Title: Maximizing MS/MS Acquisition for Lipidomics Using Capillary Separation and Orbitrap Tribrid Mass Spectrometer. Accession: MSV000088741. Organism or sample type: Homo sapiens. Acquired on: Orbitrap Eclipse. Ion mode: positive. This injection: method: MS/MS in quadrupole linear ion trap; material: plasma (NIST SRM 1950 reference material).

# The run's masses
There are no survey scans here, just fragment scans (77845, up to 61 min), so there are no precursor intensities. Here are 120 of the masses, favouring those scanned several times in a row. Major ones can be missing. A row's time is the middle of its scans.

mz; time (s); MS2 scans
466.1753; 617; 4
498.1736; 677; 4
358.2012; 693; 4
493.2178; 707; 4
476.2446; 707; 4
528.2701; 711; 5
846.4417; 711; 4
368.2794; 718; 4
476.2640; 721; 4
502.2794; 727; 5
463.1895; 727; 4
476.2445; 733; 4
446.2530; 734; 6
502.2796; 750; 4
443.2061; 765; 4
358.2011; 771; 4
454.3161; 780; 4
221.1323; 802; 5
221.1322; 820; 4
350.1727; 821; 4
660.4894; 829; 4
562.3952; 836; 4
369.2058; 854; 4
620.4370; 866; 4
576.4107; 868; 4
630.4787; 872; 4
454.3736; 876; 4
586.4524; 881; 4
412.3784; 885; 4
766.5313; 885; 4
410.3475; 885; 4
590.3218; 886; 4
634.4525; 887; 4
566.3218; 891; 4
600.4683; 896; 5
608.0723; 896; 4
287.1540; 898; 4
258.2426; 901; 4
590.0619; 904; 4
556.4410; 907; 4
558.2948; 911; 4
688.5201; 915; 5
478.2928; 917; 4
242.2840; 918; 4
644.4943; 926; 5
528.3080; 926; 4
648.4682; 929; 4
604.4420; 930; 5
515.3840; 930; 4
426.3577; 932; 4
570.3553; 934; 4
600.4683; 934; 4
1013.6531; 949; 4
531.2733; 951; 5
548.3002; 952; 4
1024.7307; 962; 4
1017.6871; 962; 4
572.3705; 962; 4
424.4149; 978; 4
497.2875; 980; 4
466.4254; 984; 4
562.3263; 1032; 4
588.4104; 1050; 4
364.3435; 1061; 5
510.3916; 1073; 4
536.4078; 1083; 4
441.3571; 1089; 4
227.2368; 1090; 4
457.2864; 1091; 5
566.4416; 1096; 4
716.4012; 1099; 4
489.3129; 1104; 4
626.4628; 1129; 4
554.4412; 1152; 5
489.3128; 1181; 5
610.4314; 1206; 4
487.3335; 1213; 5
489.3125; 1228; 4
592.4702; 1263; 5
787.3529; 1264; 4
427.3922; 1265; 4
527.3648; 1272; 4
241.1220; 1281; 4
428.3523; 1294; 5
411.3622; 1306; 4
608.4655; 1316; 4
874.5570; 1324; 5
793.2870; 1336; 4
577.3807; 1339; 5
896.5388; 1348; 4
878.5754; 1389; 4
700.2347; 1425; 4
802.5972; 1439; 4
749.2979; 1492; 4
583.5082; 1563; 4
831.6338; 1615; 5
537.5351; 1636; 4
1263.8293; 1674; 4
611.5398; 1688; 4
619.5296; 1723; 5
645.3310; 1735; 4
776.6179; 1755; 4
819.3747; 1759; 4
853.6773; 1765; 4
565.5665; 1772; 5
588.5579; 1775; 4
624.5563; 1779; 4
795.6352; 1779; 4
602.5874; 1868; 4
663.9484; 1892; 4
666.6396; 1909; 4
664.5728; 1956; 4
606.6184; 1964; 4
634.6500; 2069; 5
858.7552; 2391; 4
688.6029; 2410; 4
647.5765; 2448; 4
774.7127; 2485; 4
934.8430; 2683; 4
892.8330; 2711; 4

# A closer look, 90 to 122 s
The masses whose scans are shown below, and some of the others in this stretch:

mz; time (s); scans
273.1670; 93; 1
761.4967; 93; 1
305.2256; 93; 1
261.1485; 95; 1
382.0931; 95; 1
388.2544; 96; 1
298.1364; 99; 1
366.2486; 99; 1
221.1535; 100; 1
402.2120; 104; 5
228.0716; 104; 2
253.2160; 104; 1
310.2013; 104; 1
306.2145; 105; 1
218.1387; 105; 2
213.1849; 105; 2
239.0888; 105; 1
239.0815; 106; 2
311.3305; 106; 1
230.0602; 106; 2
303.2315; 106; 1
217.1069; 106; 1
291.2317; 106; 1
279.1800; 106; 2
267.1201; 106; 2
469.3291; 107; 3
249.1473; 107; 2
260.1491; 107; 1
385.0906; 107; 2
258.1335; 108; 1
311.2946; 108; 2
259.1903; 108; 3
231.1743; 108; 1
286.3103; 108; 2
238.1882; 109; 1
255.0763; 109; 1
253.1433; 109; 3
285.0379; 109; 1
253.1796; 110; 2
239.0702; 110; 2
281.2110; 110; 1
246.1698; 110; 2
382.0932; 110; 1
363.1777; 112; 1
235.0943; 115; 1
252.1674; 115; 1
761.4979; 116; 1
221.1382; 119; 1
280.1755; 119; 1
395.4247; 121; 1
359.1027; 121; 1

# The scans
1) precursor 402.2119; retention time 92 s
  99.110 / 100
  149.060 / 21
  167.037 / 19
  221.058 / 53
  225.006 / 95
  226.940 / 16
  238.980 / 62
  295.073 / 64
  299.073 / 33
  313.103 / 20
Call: Reads as siloxane background ion. This scan alone may not settle the call. Estimated probability 0.93.

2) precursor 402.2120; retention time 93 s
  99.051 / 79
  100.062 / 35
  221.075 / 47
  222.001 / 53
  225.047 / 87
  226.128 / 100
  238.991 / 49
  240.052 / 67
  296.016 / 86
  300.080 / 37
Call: Reads as siloxane background ion. This scan alone may not settle the call. Estimated probability 0.93.

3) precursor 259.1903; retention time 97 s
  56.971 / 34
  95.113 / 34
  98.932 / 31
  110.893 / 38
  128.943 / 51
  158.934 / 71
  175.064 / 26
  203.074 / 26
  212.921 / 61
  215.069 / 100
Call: Ion formula probably C14H27O4+. Some main peaks are unassigned, so the spectrum may be mixed.

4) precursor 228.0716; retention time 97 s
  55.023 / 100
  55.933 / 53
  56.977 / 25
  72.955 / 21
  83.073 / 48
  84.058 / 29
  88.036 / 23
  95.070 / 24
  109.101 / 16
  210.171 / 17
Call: No confident formula. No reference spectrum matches.

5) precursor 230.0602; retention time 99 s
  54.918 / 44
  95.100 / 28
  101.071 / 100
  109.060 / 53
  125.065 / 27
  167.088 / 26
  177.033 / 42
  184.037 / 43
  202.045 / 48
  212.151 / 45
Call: No confident formula. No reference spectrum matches.

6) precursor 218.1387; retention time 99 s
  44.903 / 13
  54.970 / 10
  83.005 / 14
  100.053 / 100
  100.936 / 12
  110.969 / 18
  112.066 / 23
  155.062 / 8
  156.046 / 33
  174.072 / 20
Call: Ion formula probably C10H20NO4+.

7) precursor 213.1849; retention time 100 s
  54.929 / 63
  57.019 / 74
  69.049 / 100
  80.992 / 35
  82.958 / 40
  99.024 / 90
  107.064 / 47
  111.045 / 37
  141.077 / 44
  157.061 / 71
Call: Ion formula probably C13H25O2+. Some main peaks are unassigned, so the spectrum may be mixed.

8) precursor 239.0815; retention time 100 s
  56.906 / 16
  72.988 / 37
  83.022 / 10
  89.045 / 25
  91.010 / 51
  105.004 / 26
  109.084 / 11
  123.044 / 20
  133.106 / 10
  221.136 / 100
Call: No confident formula. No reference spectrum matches.

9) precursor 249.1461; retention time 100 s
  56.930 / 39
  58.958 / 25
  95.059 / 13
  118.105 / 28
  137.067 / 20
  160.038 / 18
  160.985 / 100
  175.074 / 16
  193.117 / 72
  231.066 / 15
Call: Ion formula probably C13H22NaO3+. Another ion of the same compound would help confirm this. Some main peaks are unassigned, so the spectrum may be mixed.

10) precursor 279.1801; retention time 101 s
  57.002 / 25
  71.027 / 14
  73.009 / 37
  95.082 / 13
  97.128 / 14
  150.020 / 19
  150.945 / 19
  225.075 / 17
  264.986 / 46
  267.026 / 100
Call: No confident formula. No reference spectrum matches.

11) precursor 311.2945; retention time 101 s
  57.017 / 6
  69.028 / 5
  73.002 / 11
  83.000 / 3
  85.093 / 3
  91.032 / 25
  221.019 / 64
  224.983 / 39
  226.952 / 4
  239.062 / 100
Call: Ion formula probably C20H39O2+. Some main peaks are unassigned, so the spectrum may be mixed.

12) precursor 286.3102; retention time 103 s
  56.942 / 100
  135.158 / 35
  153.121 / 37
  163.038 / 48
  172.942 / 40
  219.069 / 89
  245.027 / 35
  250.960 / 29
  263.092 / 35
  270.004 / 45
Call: Ion formula probably C18H40NO+. Some main peaks are unassigned, so the spectrum may be mixed.

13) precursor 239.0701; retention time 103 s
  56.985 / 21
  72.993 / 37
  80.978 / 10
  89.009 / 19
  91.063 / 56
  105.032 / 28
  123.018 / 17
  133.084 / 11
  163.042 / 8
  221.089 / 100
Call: No confident formula. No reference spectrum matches.

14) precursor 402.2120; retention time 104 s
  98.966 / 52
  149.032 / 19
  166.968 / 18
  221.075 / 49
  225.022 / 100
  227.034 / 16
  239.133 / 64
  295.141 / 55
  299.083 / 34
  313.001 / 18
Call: Reads as siloxane background ion. This scan alone may not settle the call. Estimated probability 0.93.

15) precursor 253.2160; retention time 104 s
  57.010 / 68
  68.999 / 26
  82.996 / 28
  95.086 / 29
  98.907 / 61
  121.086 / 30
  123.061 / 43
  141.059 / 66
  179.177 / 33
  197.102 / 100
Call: Ion formula probably C16H29O2+. Some main peaks are unassigned, so the spectrum may be mixed.

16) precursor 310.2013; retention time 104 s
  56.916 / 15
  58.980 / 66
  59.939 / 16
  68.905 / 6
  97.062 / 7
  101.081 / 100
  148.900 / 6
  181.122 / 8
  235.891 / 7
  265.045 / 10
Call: Ion formula probably C17H28NO4+.

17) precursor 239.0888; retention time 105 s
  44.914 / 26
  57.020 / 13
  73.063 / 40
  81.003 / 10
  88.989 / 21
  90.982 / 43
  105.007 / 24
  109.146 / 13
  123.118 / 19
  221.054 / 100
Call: Ion formula probably C10H16NaO5+. Another ion of the same compound would help confirm this. Some main peaks are unassigned, so the spectrum may be mixed.

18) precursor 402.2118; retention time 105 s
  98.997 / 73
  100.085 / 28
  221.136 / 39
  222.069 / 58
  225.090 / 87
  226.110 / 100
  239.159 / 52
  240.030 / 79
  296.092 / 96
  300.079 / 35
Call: Reads as siloxane background ion. This scan alone may not settle the call. Estimated probability 0.93.

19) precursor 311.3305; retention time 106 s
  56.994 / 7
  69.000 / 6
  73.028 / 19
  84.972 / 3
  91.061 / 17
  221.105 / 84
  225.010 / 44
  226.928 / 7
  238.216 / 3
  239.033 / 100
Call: Reads as siloxane background ion. This scan alone may not settle the call. Estimated probability 0.93.

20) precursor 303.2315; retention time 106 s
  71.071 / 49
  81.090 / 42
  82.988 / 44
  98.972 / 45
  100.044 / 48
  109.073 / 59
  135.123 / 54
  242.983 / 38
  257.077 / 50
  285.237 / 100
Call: Ion formula probably C20H31O2+. This scan alone may not settle the call. Some main peaks are unassigned, so the spectrum may be mixed.

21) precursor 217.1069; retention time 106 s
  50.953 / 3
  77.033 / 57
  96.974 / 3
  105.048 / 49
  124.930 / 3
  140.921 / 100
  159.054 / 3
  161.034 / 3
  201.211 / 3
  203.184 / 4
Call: Ion formula probably C10H17O5+. Another ion of the same compound would help confirm this. Some main peaks are unassigned, so the spectrum may be mixed.

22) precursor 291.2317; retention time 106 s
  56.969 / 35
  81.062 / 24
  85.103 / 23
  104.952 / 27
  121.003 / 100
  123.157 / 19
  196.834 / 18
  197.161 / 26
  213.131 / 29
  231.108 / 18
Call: Ion formula probably C19H31O2+. Some main peaks are unassigned, so the spectrum may be mixed.

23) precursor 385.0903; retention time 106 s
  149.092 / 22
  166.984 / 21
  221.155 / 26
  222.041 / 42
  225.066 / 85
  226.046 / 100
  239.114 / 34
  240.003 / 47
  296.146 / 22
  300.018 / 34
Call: Reads as siloxane background ion. This scan alone may not settle the call. Estimated probability 0.93.

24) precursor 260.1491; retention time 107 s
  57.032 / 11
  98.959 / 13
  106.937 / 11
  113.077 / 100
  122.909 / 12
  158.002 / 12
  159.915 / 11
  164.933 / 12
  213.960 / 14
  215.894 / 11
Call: Ion formula probably C12H22NO5+. This scan alone may not settle the call. Some main peaks are unassigned, so the spectrum may be mixed.

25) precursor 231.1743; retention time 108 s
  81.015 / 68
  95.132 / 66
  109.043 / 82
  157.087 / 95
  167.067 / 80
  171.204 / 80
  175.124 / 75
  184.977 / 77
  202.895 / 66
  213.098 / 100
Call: No confident formula. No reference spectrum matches.

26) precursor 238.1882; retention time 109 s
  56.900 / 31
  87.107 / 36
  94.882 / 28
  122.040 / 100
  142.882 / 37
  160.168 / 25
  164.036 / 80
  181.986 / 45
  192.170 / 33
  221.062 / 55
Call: No confident formula. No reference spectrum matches.

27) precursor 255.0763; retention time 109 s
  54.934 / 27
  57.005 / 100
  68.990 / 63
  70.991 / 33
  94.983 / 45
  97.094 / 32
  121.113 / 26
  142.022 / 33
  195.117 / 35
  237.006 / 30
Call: No confident formula. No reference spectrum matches.

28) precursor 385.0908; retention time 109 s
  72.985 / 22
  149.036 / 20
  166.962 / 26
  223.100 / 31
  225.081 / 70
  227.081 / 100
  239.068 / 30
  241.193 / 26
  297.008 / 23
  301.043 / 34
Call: Reads as siloxane background ion. This scan alone may not settle the call. Estimated probability 0.93.

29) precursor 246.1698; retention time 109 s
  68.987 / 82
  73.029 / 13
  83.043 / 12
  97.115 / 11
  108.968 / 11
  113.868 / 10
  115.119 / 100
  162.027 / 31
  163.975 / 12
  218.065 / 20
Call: Ion formula probably C12H24NO4+. Some main peaks are unassigned, so the spectrum may be mixed.

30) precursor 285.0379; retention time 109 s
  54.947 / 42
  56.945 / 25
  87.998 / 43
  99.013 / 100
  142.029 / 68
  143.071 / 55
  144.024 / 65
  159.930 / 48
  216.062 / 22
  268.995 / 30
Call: No confident formula. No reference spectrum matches.

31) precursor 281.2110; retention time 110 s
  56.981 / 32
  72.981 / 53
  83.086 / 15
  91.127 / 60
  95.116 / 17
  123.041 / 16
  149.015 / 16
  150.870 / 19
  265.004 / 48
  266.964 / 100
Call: Ion formula probably C17H29O3+. This spectrum alone may not be enough to confirm it. Some main peaks are unassigned, so the spectrum may be mixed.

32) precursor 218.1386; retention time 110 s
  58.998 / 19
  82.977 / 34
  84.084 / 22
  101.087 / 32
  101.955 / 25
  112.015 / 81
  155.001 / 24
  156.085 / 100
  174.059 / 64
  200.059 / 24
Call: Ion formula probably C10H20NO4+. Some main peaks are unassigned, so the spectrum may be mixed.

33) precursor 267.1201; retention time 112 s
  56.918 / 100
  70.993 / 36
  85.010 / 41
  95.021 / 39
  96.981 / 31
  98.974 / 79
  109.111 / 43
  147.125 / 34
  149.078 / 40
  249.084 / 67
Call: No confident formula. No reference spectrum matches.

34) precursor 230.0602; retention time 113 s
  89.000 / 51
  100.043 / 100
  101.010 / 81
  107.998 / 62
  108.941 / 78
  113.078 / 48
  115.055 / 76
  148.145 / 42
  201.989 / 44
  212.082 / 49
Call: No confident formula. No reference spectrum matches.

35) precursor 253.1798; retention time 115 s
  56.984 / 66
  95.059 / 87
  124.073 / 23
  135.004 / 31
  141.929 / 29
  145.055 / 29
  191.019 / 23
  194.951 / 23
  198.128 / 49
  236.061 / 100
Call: No confident formula. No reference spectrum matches.

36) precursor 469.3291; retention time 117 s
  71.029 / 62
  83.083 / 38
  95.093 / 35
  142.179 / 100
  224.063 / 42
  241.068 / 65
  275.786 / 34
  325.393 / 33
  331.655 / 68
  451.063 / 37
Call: Ion formula probably C28H46NaO4+. Another ion of the same compound would help confirm this.

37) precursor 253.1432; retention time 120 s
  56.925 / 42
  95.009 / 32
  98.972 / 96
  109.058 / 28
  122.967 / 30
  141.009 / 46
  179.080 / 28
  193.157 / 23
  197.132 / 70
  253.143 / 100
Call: No confident formula. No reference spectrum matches.

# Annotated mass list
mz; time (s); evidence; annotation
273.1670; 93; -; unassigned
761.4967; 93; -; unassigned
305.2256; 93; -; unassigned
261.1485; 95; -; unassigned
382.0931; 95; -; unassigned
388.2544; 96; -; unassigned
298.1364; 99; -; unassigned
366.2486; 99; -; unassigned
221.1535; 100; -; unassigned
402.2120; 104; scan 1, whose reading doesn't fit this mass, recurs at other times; unassigned (perhaps background, or a peak's tail)
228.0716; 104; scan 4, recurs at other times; unassigned (perhaps background, or a peak's tail)
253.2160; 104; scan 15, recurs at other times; tentatively C16H29O2+ (the spectrum may be mixed) (perhaps background, or a peak's tail)
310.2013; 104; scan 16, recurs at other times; tentatively C17H28NO4+ (perhaps background, or a peak's tail)
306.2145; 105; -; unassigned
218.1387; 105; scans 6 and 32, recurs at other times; tentatively C10H20NO4+ (perhaps background, or a peak's tail)
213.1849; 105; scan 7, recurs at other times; tentatively C13H25O2+ (the spectrum may be mixed) (perhaps background, or a peak's tail)
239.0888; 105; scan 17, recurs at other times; tentatively C10H16NaO5+ (the spectrum may be mixed) (perhaps background, or a peak's tail)
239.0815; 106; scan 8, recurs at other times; unassigned (perhaps background, or a peak's tail)
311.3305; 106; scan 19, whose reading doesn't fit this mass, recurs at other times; unassigned (perhaps background, or a peak's tail)
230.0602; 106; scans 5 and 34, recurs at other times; unassigned (perhaps background, or a peak's tail)
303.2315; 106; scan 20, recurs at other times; tentatively C20H31O2+ (the spectrum may be mixed) (perhaps background, or a peak's tail)
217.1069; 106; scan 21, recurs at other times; tentatively C10H17O5+ (the spectrum may be mixed) (perhaps background, or a peak's tail)
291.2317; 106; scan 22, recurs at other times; tentatively C19H31O2+ (the spectrum may be mixed) (perhaps background, or a peak's tail)
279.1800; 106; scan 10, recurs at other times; unassigned (perhaps background, or a peak's tail)
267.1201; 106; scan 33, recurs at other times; unassigned (perhaps background, or a peak's tail)
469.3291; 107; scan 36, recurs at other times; tentatively C28H46NaO4+ (perhaps background, or a peak's tail)
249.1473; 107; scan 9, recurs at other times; tentatively C13H22NaO3+ (the spectrum may be mixed) (perhaps background, or a peak's tail)
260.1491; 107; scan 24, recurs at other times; tentatively C12H22NO5+ (the spectrum may be mixed) (perhaps background, or a peak's tail)
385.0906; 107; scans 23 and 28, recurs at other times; probably a siloxane background ion (perhaps background, or a peak's tail)
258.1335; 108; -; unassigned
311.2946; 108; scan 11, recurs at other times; tentatively C20H39O2+ (the spectrum may be mixed) (perhaps background, or a peak's tail)
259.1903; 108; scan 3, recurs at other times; tentatively C14H27O4+ (the spectrum may be mixed) (perhaps background, or a peak's tail)
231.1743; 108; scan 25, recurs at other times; unassigned (perhaps background, or a peak's tail)
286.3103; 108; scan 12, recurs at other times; tentatively C18H40NO+ (the spectrum may be mixed) (perhaps background, or a peak's tail)
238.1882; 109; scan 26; unassigned
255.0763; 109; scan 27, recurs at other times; unassigned (perhaps background, or a peak's tail)
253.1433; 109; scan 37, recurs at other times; unassigned (perhaps background, or a peak's tail)
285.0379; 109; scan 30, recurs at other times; unassigned (perhaps background, or a peak's tail)
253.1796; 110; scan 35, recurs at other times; unassigned (perhaps background, or a peak's tail)
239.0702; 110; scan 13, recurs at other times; unassigned (perhaps background, or a peak's tail)
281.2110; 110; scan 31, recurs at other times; tentatively C17H29O3+ (the spectrum may be mixed) (perhaps background, or a peak's tail)
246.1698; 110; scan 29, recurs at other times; tentatively C12H24NO4+ (the spectrum may be mixed) (perhaps background, or a peak's tail)
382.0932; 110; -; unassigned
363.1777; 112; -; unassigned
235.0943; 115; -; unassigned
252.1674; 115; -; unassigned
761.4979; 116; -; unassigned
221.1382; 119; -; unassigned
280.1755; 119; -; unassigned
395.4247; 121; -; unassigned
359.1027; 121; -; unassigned